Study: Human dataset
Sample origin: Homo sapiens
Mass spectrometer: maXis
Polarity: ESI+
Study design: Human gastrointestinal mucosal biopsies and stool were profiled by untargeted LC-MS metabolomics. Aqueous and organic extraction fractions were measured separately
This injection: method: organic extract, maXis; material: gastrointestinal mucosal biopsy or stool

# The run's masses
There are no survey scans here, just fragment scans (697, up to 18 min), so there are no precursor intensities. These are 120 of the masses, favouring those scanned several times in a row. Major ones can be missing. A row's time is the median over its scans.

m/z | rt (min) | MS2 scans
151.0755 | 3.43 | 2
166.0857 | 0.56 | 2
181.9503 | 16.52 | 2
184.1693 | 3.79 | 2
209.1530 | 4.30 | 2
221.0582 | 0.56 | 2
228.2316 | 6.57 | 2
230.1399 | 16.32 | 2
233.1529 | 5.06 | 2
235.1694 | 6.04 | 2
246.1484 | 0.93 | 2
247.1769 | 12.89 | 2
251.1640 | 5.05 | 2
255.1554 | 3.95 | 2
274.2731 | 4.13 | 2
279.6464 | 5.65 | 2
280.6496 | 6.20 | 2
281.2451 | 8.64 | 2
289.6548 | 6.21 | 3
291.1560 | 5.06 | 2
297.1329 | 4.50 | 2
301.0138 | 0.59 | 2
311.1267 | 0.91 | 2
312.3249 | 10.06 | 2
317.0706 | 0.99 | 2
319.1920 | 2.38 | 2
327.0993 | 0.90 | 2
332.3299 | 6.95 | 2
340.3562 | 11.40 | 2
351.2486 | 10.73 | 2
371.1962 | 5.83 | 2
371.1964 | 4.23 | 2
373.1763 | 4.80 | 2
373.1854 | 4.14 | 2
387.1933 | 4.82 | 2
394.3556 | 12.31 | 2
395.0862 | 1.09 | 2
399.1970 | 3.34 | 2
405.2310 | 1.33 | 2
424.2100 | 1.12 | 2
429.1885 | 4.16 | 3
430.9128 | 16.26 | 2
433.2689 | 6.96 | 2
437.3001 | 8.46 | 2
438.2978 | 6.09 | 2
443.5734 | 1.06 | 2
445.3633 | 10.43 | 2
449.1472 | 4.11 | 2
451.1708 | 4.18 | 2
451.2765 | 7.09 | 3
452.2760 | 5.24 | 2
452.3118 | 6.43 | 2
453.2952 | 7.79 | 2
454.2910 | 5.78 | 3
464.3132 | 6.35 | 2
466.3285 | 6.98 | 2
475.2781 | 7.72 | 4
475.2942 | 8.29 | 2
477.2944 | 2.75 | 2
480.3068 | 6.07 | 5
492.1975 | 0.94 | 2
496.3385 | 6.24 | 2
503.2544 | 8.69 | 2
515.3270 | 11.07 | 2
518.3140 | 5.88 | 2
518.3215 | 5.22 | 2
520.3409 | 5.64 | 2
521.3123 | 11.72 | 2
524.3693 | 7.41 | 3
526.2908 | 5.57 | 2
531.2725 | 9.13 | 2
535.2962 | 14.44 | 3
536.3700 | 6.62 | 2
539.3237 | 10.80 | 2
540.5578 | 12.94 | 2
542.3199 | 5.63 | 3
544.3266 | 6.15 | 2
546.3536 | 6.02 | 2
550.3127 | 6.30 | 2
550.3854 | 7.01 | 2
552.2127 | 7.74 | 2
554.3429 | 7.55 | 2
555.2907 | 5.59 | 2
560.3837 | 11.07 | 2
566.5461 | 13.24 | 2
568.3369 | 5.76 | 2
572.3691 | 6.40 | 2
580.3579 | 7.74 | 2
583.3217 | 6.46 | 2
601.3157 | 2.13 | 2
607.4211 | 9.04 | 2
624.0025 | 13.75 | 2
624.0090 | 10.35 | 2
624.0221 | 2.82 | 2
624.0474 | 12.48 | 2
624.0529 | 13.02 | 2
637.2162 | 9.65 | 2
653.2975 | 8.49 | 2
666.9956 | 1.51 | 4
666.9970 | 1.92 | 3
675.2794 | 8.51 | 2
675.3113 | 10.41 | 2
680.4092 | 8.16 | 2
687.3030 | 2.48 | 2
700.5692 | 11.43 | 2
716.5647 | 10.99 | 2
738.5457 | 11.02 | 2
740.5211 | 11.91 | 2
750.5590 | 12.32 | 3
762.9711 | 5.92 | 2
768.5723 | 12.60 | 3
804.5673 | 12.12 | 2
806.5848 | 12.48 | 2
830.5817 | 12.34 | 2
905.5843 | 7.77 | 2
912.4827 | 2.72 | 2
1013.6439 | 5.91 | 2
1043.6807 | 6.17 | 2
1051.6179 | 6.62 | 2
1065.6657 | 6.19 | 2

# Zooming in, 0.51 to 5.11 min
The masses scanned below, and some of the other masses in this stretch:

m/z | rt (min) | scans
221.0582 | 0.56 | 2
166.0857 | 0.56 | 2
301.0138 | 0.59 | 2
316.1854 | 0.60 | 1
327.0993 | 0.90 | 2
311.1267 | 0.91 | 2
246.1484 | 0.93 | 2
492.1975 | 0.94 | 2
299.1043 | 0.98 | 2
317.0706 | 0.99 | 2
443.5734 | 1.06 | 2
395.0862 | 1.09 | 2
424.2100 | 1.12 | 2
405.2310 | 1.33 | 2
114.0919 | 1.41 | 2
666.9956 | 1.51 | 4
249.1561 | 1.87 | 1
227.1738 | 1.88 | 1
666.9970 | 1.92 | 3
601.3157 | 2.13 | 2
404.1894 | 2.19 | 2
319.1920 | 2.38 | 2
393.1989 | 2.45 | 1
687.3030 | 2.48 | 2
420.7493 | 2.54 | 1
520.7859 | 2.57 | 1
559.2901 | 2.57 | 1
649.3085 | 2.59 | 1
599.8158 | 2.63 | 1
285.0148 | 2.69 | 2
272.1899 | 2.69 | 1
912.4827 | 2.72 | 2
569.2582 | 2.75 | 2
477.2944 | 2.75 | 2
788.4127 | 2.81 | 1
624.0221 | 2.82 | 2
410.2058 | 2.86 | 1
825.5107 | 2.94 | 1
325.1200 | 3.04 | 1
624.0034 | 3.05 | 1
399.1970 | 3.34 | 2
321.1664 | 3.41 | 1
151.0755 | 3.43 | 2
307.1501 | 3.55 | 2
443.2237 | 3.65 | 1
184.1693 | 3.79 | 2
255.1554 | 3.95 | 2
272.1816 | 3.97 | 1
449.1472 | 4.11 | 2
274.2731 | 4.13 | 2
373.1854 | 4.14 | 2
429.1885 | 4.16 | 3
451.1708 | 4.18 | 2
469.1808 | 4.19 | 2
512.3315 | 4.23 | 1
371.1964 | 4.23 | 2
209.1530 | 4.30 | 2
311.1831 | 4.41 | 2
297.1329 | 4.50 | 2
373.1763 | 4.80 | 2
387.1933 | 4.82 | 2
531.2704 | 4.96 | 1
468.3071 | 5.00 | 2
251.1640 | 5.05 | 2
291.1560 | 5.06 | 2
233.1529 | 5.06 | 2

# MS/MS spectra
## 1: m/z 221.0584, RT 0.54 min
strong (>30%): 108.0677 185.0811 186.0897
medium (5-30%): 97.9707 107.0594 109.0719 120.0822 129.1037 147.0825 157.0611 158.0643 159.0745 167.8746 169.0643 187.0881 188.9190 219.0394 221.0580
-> C10H10ClN4+; most likely C10H9ClN4 as [M+H]+. No structure assigned. (p = 0.75).
Assigned peaks:
221.0580: precursor
185.0811: C10H9N4+ loss of HCl
107.0594: C6H7N2+ loss of C4H3ClN2

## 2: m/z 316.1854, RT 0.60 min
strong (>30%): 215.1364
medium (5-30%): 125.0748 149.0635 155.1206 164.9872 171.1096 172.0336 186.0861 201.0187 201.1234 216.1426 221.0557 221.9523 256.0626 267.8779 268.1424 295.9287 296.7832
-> Not annotated.

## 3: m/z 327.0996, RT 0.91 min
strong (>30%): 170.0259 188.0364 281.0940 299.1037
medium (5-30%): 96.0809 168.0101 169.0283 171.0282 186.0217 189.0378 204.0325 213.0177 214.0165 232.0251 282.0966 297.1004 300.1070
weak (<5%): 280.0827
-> Precursor loses CO to 299.1037, CH2O2 to 281.0940. Formula candidates: C14H19N2O5S+, score 0.76. The first would be C14H18N2O5S as [M+H]+. If C14H19N2O5S+: fragment formulas: 299.1037 C13H19N2O4S+, 281.0940 C13H17N2O3S+, 232.0251 C8H10NO5S+, 214.0165 C8H8NO4S+, 204.0325 C7H10NO4S+, 188.0364 C7H10NO3S+, 186.0217 C7H8NO3S+, 170.0259 C7H8NO2S+, 168.0101 C7H6NO2S+, 96.0809 C6H10N+.

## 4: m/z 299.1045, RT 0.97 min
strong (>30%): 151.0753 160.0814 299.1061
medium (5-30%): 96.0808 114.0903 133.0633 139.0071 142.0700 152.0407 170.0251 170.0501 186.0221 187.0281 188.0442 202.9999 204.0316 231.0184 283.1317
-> Low-mass fragments fit 96.0808 C6H10N+.

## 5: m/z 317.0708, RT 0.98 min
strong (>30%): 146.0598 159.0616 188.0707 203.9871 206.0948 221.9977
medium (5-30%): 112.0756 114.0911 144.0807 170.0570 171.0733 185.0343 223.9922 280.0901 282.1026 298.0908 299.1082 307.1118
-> Low-mass fragments fit 144.0807 C10H10N+.

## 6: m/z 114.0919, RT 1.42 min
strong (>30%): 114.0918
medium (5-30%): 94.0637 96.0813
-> C6H12NO+; most likely C6H11NO as [M+H]+. No structure assigned. This scan alone may not settle the call. (p = 0.79).
Assigned peaks:
114.0918: precursor
96.0813: C6H10N+ loss of H2O

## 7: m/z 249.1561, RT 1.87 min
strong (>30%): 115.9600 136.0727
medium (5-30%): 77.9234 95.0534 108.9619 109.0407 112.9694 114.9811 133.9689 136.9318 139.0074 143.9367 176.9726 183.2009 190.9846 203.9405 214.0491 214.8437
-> Best ion formula, uncertain: C12H22N2NaO2+. This ion alone may not settle the call. Much of the strong signal is not assigned to this ion.

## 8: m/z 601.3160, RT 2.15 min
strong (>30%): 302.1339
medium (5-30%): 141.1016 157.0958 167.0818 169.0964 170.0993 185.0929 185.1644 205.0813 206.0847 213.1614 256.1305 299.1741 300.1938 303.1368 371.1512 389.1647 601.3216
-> C26H45N6O10+; most likely C26H44N6O10 as [M+H]+. No structure assigned. (p = 0.88). Likely class: Polypeptides.
Assigned peaks:
601.3216: precursor
371.1512: C10H23N6O9+
302.1339: C12H20N3O6+
299.1741: C18H23N2O2+
213.1614: C11H21N2O2+
185.1644: C10H21N2O+
185.0929: C8H13N2O3+
169.0964: C8H13N2O2+
167.0818: C8H11N2O2+
141.1016: C7H13N2O+

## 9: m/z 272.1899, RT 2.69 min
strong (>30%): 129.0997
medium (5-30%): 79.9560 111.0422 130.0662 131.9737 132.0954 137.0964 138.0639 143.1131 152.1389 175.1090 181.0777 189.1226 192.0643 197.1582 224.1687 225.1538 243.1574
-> Precursor loses C2H5NO2 to 197.1582.

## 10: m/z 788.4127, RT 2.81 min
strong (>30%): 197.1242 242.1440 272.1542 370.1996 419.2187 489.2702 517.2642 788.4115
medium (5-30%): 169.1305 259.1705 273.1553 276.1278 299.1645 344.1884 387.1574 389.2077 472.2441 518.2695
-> Unassigned.

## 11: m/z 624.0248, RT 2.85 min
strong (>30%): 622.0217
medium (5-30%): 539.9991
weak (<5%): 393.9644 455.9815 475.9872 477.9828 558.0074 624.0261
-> Likely inorganic or metal-containing ion. This scan alone may not settle the call. (p = 0.77)

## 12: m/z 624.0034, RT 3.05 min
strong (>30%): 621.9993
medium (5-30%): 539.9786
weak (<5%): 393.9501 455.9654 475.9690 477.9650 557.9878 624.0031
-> Likely inorganic or metal-containing ion. (p = 0.80)

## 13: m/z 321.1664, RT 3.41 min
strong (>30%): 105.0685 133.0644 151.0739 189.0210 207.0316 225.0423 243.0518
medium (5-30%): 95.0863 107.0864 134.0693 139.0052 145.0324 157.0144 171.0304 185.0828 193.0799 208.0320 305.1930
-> Low-mass fragments fit 107.0864 C8H11+, 95.0863 C7H11+.

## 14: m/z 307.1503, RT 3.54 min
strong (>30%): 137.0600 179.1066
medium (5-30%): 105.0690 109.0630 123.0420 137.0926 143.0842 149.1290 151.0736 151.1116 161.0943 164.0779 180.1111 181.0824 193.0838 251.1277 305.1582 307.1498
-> Best ion formula, uncertain: C15H24NaO5+. This scan alone may not settle the call. (p = 0.64).
Assigned peaks:
307.1498: precursor
251.1277: C14H19O4+
193.0838: C9H14NaO3+ loss of C6H10O2
181.0824: C8H14NaO3+ loss of C7H10O2
179.1066: C11H15O2+ loss of C4H9NaO3
161.0943: C9H14NaO+ loss of C6H10O4
151.1116: C10H15O+ loss of C5H9NaO4
151.0736: C7H12NaO2+ loss of C8H12O3
137.0926: C7H14NaO+ loss of C8H10O4
137.0600: C8H9O2+ loss of C7H15NaO3
123.0420: C5H8NaO2+ loss of C10H16O3
109.0630: C5H10NaO+ loss of C10H14O4
105.0690: C8H9+

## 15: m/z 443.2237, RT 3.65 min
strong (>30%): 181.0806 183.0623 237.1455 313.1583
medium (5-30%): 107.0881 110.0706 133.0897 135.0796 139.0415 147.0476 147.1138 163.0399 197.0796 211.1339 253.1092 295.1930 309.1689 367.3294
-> Unassigned.

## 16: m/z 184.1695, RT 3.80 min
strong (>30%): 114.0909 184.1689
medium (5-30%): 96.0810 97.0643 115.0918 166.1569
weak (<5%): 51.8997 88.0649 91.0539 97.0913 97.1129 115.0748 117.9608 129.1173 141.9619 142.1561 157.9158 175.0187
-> C11H22NO+; most likely C11H21NO as [M+H]+. No structure assigned. (p = 0.80).
Assigned peaks:
184.1689: precursor
114.0909: C6H12NO+ loss of C5H10
97.0643: C6H9O+ loss of C5H13N
96.0810: C6H10N+ loss of C5H12O
91.0539: C7H7+

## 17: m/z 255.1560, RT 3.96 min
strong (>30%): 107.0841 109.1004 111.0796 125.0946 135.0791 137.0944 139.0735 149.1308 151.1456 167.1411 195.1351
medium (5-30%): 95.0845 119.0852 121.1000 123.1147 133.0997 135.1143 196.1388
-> Best ion formula, uncertain: C14H23O4+. This scan alone may not settle the call. Much of the strong signal is not assigned to this ion.

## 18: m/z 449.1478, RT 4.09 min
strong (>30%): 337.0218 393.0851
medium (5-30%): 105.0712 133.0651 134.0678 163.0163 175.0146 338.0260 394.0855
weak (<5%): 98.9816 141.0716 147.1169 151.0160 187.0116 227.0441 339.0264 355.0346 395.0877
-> Best ion formula, uncertain: C19H31O8P2+. This scan alone may not settle the call. (p = 0.71).
Assigned peaks:
393.0851: C15H23O8P2+ loss of C4H8
337.0218: C11H15O8P2+ loss of C8H16
175.0146: C6H8O4P+
133.0651: C9H9O+
105.0712: C8H9+
Ranked candidates for C19H30O8P2 [M+H]+:
CC(C)(C)c1ccc(OP2(=O)OCC3(COP(=O)(O)OC3)CO2)c(C(C)(C)C)c1, p=32%
none of these, p=68%

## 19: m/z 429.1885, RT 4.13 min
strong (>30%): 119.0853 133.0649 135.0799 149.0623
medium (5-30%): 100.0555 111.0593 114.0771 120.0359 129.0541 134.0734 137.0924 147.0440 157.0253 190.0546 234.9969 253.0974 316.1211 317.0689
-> The ion is C24H29O7+. This scan alone may not settle the call. (p = 0.94).
Assigned peaks:
147.0440: C9H7O2+
135.0799: C9H11O+
133.0649: C9H9O+
129.0541: C6H9O3+
119.0853: C9H11+

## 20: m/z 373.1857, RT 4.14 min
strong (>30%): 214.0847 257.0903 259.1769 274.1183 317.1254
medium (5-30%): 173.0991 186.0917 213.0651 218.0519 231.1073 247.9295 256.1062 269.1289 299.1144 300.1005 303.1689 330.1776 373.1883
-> Reads as calcium adduct ion (CaC15H31N3O5+). (p = 0.74)

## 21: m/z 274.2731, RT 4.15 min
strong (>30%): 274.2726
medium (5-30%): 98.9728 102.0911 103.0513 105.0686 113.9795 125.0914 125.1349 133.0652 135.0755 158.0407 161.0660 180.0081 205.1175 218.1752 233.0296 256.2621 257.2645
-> Best ion formula, uncertain: C16H36NO2+.

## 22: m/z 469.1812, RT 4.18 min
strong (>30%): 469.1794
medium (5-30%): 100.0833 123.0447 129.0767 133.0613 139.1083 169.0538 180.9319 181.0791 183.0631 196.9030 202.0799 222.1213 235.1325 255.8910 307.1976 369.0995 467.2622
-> Best ion formula, uncertain: C24H30NaO8+. This scan alone may not settle the call.

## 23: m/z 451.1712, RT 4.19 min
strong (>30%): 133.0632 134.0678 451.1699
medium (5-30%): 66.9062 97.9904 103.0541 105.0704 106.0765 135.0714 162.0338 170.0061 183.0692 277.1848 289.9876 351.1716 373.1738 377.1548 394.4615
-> The ion is C24H28NaO7+. This ion alone may not settle the call.

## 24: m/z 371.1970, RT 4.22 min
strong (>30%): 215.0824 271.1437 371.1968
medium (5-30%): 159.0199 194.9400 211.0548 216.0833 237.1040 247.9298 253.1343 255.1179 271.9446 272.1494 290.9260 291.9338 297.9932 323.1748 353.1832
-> Best ion formula, uncertain: C21H27N2O4+. This scan alone may not settle the call. (p = 0.83).
Assigned peaks:
371.1968: precursor
353.1832: C21H25N2O3+ loss of H2O
323.1748: C20H23N2O2+ loss of CH4O2
271.1437: C16H19N2O2+ loss of C5H8O2
255.1179: C20H15+
253.1343: C16H17N2O+ loss of C5H10O3
237.1040: C15H13N2O+ loss of C6H14O3
215.0824: C12H11N2O2+ loss of C9H16O2

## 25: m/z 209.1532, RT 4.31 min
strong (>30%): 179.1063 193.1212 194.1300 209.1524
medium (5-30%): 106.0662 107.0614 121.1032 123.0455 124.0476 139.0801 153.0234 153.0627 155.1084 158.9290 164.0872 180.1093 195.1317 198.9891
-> Best ion formula, uncertain: C13H21O2+.

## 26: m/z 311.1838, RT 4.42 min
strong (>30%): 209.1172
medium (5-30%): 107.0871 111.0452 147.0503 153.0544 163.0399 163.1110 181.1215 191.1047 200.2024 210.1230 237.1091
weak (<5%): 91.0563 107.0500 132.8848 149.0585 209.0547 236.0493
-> Best ion formula, uncertain: C17H27O5+. (p = 0.52).
Assigned peaks:
209.1172: C12H17O3+ loss of C5H10O2
191.1047: C12H15O2+ loss of C5H12O3
181.1215: C11H17O2+ loss of C6H10O3
163.1110: C11H15O+ loss of C6H12O4
163.0399: C9H7O3+
153.0544: C8H9O3+ loss of C9H18O2
149.0585: C9H9O2+ loss of C8H18O3
111.0452: C6H7O2+
107.0500: C7H7O+

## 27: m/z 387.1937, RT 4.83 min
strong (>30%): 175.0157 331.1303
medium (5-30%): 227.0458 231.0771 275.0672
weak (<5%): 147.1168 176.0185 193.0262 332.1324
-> Best ion formula, uncertain: C19H32O6P+. (p = 0.66).
Assigned peaks:
331.1303: C15H24O6P+ loss of C4H8
275.0672: C11H16O6P+ loss of C8H16
231.0771: C10H16O4P+ loss of C9H16O2
227.0458: C10H12O4P+ loss of C9H20O2
175.0157: C6H8O4P+
Ranked candidates for C19H31O6P [M+H]+:
CC(C)(C)c1ccc(OP2(=O)OCC(CO)(CO)CO2)c(C(C)(C)C)c1 (in silico), p=18%
none of these, p=82%

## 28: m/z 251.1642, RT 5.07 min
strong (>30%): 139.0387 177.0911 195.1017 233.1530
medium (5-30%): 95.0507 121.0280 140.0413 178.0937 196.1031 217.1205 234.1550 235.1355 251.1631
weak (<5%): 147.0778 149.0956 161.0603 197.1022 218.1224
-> Likely 3,5-Di-Tert-Butyl-4-Hydroxybenzoic Acid, CC(C)(C)c1cc(C(=O)O)cc(C(C)(C)C)c1O (C15H22O3, [M+H]+). (p = 0.71). Likely class: Benzene and substituted derivatives.
Assigned peaks:
251.1631: precursor
233.1530: C15H21O2+ loss of H2O
217.1205: C14H17O2+
195.1017: C11H15O3+ loss of C4H8
177.0911: C11H13O2+ loss of C4H10O
139.0387: C7H7O3+ loss of C8H16
121.0280: C7H5O2+ loss of C8H18O
Ranked candidates for C15H22O3 [M+H]+:
3,5-Di-Tert-Butyl-4-Hydroxybenzoic Acid, CC(C)(C)c1cc(C(=O)O)cc(C(C)(C)C)c1O, p=71%
none of these, p=29%

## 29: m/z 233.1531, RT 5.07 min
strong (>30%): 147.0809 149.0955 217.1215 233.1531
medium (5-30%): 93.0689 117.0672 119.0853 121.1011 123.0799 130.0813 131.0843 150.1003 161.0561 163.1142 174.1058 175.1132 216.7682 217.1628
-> Comes out with scan 28, and together they fit one molecule, C15H22O3, as [M+H]+ there and [M+H-H2O]+ here. That would make the ion C15H21O2+.

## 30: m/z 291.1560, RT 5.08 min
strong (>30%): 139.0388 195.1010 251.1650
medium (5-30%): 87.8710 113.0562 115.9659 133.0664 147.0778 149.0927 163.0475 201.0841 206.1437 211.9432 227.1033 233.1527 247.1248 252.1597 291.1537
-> Best ion formula, uncertain: C15H24NaO4+. This scan alone may not settle the call. (p = 0.75).
Assigned peaks:
291.1537: precursor
251.1650: C15H23O3+ loss of HNaO
195.1010: C11H15O3+ loss of C4H9NaO
149.0927: C8H14NaO+ loss of C7H10O3
147.0778: C8H12NaO+ loss of C7H12O3
139.0388: C7H7O3+ loss of C8H17NaO
113.0562: C4H10NaO2+ loss of C11H14O2

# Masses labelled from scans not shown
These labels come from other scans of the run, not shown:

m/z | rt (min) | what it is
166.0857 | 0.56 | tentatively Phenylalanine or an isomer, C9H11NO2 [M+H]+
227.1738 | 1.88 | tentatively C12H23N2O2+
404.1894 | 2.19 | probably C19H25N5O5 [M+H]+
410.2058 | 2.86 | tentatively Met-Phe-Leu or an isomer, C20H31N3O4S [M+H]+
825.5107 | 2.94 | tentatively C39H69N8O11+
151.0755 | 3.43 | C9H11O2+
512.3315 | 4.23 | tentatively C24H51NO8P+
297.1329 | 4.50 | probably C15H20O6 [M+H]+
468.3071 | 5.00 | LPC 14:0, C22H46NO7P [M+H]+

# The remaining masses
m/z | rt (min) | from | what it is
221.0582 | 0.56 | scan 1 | probably C10H9ClN4 [M+H]+
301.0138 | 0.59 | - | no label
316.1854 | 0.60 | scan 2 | no label
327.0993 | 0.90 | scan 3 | no label
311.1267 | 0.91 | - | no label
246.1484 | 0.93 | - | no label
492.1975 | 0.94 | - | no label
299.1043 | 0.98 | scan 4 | no label
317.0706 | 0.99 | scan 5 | no label
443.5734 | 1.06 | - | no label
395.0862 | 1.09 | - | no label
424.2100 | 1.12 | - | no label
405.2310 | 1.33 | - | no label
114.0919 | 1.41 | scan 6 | probably C6H11NO [M+H]+
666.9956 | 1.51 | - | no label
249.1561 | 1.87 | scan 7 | tentatively C12H22N2NaO2+ (the spectrum may be mixed)
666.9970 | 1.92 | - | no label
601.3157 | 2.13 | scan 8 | probably C26H44N6O10 [M+H]+
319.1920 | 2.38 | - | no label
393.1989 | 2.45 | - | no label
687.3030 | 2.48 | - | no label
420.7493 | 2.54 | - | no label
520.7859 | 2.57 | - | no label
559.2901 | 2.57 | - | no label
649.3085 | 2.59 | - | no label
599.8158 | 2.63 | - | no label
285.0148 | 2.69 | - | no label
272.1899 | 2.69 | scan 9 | no label
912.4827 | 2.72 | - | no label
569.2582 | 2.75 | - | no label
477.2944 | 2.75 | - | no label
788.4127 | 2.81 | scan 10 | no label
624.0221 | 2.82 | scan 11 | probably an inorganic or metal-containing ion
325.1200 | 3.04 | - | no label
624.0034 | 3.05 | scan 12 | probably an inorganic or metal-containing ion
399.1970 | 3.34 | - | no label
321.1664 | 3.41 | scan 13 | no label
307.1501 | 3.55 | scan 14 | tentatively C15H24NaO5+
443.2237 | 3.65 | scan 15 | no label
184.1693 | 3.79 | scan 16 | probably C11H21NO [M+H]+
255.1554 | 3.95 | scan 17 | tentatively C14H23O4+ (the spectrum may be mixed)
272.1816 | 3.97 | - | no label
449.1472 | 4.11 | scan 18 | tentatively C19H31O8P2+
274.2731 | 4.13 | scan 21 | tentatively C16H36NO2+
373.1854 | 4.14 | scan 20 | probably a calcium adduct ion
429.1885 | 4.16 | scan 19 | probably C24H29O7+
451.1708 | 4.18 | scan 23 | probably C24H28NaO7+
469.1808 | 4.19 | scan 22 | tentatively C24H30NaO8+
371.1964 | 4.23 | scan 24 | tentatively C21H27N2O4+
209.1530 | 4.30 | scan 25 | tentatively C13H21O2+
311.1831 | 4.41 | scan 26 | tentatively C17H27O5+
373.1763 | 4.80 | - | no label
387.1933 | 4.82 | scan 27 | tentatively C19H32O6P+
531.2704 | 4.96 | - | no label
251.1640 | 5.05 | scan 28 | likely 3,5-Di-Tert-Butyl-4-Hydroxybenzoic Acid, C15H22O3 [M+H]+, usually a lab contaminant
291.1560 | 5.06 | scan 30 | tentatively C15H24NaO4+
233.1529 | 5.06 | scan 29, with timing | probably [M+H-H2O]+ of the molecule that gives 251.1640 (likely 3,5-Di-Tert-Butyl-4-Hydroxybenzoic Acid), usually a lab contaminant

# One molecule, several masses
- At 5.05 min, 2 masses probably come from one molecule, likely 3,5-Di-Tert-Butyl-4-Hydroxybenzoic Acid (C15H22O3), usually a lab contaminant: 251.1640 [M+H]+ and 233.1529 [M+H-H2O]+.